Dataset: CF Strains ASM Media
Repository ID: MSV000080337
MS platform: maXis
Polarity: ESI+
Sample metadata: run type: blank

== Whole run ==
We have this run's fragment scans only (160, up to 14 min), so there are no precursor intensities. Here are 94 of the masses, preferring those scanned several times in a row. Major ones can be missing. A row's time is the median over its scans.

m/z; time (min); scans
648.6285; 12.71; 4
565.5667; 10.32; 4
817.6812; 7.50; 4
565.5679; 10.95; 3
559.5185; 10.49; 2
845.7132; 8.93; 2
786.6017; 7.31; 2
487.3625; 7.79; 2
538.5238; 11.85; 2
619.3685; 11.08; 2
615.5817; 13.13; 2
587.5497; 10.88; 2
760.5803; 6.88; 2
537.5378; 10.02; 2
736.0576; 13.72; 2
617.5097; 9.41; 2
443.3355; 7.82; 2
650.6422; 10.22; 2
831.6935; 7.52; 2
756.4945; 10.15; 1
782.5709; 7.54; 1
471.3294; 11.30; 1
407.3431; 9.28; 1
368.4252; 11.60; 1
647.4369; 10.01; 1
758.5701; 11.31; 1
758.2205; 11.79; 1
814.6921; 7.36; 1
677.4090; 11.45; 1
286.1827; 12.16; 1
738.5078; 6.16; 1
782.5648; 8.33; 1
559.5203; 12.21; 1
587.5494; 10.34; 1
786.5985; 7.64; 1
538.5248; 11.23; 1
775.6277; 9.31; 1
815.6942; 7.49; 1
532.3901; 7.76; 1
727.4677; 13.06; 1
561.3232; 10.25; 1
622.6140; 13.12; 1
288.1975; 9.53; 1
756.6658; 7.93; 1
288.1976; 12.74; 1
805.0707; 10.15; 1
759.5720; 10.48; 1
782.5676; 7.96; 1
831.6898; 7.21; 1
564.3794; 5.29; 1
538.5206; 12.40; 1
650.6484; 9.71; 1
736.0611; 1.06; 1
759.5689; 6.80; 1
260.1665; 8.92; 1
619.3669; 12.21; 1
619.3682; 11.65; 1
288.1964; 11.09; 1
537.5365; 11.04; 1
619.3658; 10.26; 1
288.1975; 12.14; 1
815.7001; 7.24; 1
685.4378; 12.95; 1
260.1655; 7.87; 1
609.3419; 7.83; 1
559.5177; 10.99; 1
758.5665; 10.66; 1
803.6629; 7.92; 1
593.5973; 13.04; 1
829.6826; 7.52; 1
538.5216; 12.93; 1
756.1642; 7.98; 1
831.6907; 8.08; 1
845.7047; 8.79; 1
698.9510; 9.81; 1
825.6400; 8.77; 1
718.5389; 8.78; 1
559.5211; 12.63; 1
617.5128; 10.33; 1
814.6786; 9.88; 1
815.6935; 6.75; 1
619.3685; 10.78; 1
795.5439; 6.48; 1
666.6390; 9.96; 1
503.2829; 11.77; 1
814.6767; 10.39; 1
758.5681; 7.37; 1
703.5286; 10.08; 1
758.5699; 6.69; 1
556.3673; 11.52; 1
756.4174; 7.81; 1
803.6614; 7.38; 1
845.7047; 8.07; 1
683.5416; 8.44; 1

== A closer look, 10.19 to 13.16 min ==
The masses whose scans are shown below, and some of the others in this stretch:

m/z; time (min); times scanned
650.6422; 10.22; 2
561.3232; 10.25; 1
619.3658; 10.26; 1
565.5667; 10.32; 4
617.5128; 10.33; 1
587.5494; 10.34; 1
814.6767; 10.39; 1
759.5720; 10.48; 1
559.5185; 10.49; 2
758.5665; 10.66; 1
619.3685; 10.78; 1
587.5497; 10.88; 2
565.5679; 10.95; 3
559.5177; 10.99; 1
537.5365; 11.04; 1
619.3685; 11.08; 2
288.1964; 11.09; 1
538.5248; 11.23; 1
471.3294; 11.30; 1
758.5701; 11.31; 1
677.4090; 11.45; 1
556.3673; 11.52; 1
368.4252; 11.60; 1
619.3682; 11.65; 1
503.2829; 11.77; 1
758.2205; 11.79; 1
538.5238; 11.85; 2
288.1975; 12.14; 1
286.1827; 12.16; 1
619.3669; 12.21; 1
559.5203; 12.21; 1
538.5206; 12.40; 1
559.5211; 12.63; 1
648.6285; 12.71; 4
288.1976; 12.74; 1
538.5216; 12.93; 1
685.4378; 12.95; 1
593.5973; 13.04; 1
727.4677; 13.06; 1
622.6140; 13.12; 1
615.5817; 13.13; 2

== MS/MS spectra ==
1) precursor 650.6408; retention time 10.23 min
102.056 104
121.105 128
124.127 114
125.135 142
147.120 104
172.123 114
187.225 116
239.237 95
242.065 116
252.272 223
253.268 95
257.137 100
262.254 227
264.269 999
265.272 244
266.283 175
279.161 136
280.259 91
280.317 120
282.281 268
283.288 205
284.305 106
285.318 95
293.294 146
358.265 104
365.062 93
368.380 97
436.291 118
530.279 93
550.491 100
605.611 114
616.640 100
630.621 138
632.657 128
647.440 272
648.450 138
A weak lead: Cer 42:1;O2, C42H83NO3, [M+H]+.

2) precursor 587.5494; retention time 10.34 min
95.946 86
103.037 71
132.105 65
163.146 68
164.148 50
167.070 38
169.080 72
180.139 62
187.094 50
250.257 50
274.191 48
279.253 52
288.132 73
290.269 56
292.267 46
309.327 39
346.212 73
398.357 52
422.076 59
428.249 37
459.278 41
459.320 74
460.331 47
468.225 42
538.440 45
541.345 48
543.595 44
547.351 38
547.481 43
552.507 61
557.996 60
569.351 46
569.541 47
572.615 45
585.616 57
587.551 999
Composition C36H72N2NaO2+; not identified further. This ion alone may not settle the call.

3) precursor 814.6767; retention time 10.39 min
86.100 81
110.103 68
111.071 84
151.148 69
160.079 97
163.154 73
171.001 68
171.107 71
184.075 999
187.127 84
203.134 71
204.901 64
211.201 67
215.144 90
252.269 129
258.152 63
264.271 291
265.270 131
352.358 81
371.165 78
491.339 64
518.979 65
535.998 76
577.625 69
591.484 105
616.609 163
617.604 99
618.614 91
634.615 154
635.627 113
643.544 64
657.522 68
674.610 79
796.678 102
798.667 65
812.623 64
Losses from the precursor: C6H12O6 to 634.615. Low-mass fragments fit 163.154 C6H19N4O+. Formula: undetermined. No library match.

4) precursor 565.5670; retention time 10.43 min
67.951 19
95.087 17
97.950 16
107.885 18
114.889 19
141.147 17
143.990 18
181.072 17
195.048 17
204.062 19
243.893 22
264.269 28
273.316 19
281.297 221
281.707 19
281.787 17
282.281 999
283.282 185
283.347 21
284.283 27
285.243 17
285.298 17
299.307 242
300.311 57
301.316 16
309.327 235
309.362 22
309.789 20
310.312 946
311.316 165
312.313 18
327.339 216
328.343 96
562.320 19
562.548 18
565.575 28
Likely N-[2-(hexadecanoylamino)ethyl]octadecanamide, CCCCCCCCCCCCCCCCCC(=O)NCCNC(=O)CCCCCCCCCCCCCCC or a close isomer (C36H72N2O2, [M+H]+). Estimated probability 0.72. Likely class: Fatty Acyls.
Peaks:
- 327.339: C20H43N2O+
- 310.312: C20H40NO+
- 309.327: C20H41N2+
- 299.307: C18H39N2O+
- 282.281: C18H36NO+
- 281.297: C18H37N2+

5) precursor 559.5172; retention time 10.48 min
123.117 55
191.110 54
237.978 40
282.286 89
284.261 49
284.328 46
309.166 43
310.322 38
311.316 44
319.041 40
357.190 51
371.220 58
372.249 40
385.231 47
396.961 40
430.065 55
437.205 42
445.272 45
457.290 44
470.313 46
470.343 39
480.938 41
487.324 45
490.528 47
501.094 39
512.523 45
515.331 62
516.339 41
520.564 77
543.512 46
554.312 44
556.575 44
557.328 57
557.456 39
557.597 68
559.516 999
Tentative composition C34H68N2NaO2+. This ion alone may not settle the call.

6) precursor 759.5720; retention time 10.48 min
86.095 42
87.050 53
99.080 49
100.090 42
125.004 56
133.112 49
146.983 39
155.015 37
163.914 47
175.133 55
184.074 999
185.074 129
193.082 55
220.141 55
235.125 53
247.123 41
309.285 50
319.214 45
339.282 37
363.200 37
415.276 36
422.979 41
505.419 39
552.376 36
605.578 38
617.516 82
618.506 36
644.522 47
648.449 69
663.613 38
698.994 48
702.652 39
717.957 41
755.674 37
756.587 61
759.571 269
Tentative composition C42H81NO8P+. What was isolated is the M+1 isotope of that ion. Estimated probability 0.55.

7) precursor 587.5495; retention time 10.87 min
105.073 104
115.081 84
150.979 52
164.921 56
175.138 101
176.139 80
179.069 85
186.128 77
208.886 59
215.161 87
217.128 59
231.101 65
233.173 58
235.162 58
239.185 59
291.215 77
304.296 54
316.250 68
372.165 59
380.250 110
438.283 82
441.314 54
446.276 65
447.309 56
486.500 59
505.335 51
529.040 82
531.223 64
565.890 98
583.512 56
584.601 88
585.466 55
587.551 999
Tentative composition C36H72N2NaO2+. This ion alone may not settle the call.

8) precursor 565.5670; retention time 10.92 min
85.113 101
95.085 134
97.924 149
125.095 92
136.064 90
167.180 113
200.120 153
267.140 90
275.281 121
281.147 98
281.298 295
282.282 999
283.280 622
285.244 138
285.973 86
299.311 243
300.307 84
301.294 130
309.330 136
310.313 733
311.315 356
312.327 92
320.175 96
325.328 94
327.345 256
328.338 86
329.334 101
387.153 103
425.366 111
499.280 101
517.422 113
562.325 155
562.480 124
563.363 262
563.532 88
Composition C36H73N2O2+; not identified further. A better scan would help confirm this. Much of the strong signal is not assigned to this ion.

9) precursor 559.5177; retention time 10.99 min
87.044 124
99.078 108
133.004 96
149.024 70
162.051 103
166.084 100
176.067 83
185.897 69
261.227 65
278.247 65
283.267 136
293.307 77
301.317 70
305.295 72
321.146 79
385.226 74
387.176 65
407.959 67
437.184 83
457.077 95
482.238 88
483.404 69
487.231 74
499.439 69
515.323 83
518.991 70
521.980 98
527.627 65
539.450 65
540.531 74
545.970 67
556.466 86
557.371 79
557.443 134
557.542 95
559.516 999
Tentative composition C34H68N2NaO2+. This ion alone may not settle the call.

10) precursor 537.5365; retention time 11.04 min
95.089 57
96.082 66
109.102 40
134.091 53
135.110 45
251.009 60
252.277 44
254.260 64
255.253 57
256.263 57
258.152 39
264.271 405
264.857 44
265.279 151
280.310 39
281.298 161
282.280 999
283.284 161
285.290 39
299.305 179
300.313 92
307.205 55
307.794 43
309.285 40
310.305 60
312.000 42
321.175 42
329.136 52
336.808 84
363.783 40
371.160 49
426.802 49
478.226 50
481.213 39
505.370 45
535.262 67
Tentative composition C34H69N2O2+. Estimated probability 0.54.
Peaks:
- 299.305: C18H39N2O+
- 282.280: C18H36NO+
- 256.263: C16H34NO+
- 109.102: C8H13+
- 96.082: C6H10N+
Ranked candidates for C34H68N2O2 [M+H]+:
- N-[2-(hexadecanoylamino)ethyl]hexadecanamide, CCCCCCCCCCCCCCCC(=O)NCCNC(=O)CCCCCCCCCCCCCCC 0.29
- 2-hexyl-N-[2-(2-hexyldecanoylamino)ethyl]decanamide, CCCCCCCCC(CCCCCC)C(=O)NCCNC(=O)C(CCCCCC)CCCCCCCC 0.03
- other 0.68

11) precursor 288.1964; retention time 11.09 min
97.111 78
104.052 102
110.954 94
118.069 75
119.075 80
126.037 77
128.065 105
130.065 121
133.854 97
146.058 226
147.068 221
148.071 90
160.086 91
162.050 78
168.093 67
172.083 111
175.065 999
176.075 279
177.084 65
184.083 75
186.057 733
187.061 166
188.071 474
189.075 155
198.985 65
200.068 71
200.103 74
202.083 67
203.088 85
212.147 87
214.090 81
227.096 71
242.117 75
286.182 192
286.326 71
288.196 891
Composition C18H26NO2+; not identified further. Much of the strong signal is not assigned to this ion.

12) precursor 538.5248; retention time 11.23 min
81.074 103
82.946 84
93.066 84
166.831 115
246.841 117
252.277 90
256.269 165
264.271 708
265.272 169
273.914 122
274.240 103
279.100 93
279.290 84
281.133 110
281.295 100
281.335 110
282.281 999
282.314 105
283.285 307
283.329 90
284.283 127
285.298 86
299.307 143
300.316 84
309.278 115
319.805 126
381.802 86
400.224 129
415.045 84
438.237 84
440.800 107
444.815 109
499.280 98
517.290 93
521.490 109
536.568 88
Likely the lipid Cer 34:1;O2 (C34H67NO3, [M+H]+). A better scan would help confirm this. Estimated probability 0.78.
Peaks:
- 521.490: C34H65O3+
- 309.278: C20H37O2+
- 282.314: C19H40N+
- 282.281: C18H36NO+
- 274.240: C15H32NO3+
- 264.271: C18H34N+

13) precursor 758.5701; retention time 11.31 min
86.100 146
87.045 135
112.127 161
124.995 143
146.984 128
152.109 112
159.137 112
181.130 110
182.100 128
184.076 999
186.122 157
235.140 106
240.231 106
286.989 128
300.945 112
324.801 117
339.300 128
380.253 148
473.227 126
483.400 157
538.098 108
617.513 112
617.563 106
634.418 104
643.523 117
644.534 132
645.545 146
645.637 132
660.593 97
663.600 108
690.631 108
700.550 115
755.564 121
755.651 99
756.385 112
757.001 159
Likely formula C42H80NO8P ([M+H]+, ion C42H81NO8P+).

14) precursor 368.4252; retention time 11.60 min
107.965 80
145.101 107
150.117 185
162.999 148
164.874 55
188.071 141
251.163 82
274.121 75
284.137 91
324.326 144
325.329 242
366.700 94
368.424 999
Tentative composition C25H54N+. A better scan would help confirm this.

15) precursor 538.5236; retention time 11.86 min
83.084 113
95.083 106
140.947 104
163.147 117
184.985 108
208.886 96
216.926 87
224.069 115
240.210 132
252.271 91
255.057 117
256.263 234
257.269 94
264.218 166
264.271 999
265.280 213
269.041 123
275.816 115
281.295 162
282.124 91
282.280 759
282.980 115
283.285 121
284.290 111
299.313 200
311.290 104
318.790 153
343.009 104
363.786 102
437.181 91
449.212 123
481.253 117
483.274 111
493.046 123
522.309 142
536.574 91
A weak lead: Cer 34:1;O2, C34H67NO3, [M+H]+.

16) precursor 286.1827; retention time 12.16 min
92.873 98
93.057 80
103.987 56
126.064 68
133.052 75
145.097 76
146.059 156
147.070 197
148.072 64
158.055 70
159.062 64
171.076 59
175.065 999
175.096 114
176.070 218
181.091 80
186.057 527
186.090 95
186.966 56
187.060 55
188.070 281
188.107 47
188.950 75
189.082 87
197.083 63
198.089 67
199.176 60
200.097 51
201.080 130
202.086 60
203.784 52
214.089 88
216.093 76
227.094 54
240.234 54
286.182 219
Composition C18H24NO2+; not identified further. A better scan would help confirm this. Much of the strong signal is not assigned to this ion.

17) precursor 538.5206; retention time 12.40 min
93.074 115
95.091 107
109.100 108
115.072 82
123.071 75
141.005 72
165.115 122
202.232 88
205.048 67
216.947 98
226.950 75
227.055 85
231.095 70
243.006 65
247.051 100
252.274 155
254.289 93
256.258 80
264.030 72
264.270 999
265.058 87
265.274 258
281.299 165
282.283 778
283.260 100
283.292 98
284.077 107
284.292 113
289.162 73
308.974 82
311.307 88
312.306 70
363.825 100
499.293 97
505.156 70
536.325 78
A weak lead: Cer 34:1;O2, C34H67NO3, [M+H]+. Much of the strong signal is not assigned to this ion.

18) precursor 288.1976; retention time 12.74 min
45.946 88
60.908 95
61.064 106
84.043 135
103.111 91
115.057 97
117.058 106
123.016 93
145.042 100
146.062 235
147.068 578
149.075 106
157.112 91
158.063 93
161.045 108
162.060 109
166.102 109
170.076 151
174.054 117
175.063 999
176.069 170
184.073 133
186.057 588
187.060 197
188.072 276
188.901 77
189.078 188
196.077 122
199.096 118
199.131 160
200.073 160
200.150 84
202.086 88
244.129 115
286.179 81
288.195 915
Tentative composition C18H26NO2+.

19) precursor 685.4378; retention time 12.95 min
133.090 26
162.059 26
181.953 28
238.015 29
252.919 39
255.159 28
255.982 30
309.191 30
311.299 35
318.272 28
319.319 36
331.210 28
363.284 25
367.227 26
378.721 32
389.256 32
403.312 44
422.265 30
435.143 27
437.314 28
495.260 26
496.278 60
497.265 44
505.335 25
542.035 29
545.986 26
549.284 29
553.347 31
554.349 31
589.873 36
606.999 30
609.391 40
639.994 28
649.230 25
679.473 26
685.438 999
Tentative composition C42H63NaO4P+. This ion alone may not settle the call.

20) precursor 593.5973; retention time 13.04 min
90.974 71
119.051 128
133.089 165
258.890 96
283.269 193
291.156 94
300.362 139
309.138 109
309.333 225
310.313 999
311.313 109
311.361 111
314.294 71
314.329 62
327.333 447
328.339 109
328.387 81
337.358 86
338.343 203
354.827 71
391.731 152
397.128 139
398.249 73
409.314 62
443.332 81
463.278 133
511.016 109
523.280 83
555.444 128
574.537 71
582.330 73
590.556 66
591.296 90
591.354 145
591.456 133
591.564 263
Likely formula C38H76N2O2 ([M+H]+, ion C38H77N2O2+). Much of the strong signal is not assigned to this ion.

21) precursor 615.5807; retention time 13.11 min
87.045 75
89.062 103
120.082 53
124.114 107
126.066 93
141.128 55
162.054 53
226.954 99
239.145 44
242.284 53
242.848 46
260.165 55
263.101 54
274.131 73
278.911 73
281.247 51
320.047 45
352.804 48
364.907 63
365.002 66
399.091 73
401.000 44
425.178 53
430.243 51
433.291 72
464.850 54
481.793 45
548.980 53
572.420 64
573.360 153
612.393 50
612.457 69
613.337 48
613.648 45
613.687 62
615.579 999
Tentative composition C38H76N2NaO2+. This ion alone may not settle the call.

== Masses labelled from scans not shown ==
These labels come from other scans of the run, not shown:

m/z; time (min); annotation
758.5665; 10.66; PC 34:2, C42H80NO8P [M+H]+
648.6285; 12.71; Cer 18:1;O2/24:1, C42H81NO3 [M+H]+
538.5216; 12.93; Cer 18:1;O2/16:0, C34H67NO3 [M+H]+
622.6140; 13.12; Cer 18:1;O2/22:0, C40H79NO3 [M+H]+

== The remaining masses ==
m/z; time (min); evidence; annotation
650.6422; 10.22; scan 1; tentatively Cer 42:1;O2, C42H83NO3 [M+H]+
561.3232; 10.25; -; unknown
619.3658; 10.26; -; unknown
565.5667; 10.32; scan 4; likely N-[2-(hexadecanoylamino)ethyl]octadecanamide or an isomer, C36H72N2O2 [M+H]+, usually a lab contaminant
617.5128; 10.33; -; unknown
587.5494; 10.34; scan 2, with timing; probably [M+Na]+ of the molecule that gives 565.5667 (likely N-[2-(hexadecanoylamino)ethyl]octadecanamide or an isomer), usually a lab contaminant
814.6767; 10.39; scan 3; unknown
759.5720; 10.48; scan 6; perhaps an isotope peak of C42H81NO8P+
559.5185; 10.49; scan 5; tentatively C34H68N2NaO2+
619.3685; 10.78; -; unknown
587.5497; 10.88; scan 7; tentatively C36H72N2NaO2+
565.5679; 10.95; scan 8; probably C36H73N2O2+ (the spectrum may be mixed)
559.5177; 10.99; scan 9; tentatively C34H68N2NaO2+
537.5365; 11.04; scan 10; tentatively C34H69N2O2+
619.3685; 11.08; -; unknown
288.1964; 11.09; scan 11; probably C18H26NO2+ (the spectrum may be mixed)
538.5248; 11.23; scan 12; likely Cer 34:1;O2, C34H67NO3 [M+H]+
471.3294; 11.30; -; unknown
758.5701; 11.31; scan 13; probably C42H80NO8P [M+H]+
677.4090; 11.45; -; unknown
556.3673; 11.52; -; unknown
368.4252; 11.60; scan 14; tentatively C25H54N+
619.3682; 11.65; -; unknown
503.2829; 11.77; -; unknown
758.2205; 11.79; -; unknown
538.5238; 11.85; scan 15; tentatively Cer 34:1;O2, C34H67NO3 [M+H]+
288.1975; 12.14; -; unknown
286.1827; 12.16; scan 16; probably C18H24NO2+ (the spectrum may be mixed)
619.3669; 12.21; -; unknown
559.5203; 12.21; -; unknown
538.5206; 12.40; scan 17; tentatively Cer 34:1;O2, C34H67NO3 [M+H]+ (the spectrum may be mixed)
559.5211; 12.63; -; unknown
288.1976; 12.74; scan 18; tentatively C18H26NO2+
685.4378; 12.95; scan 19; tentatively C42H63NaO4P+
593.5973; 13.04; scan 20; probably C38H76N2O2 [M+H]+ (the spectrum may be mixed)
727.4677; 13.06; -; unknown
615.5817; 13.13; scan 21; tentatively C38H76N2NaO2+

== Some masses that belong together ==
- At 10.32 min, 2 masses probably come from one molecule, likely N-[2-(hexadecanoylamino)ethyl]octadecanamide or an isomer (C36H72N2O2), usually a lab contaminant: 565.5667 [M+H]+ and 587.5494 [M+Na]+.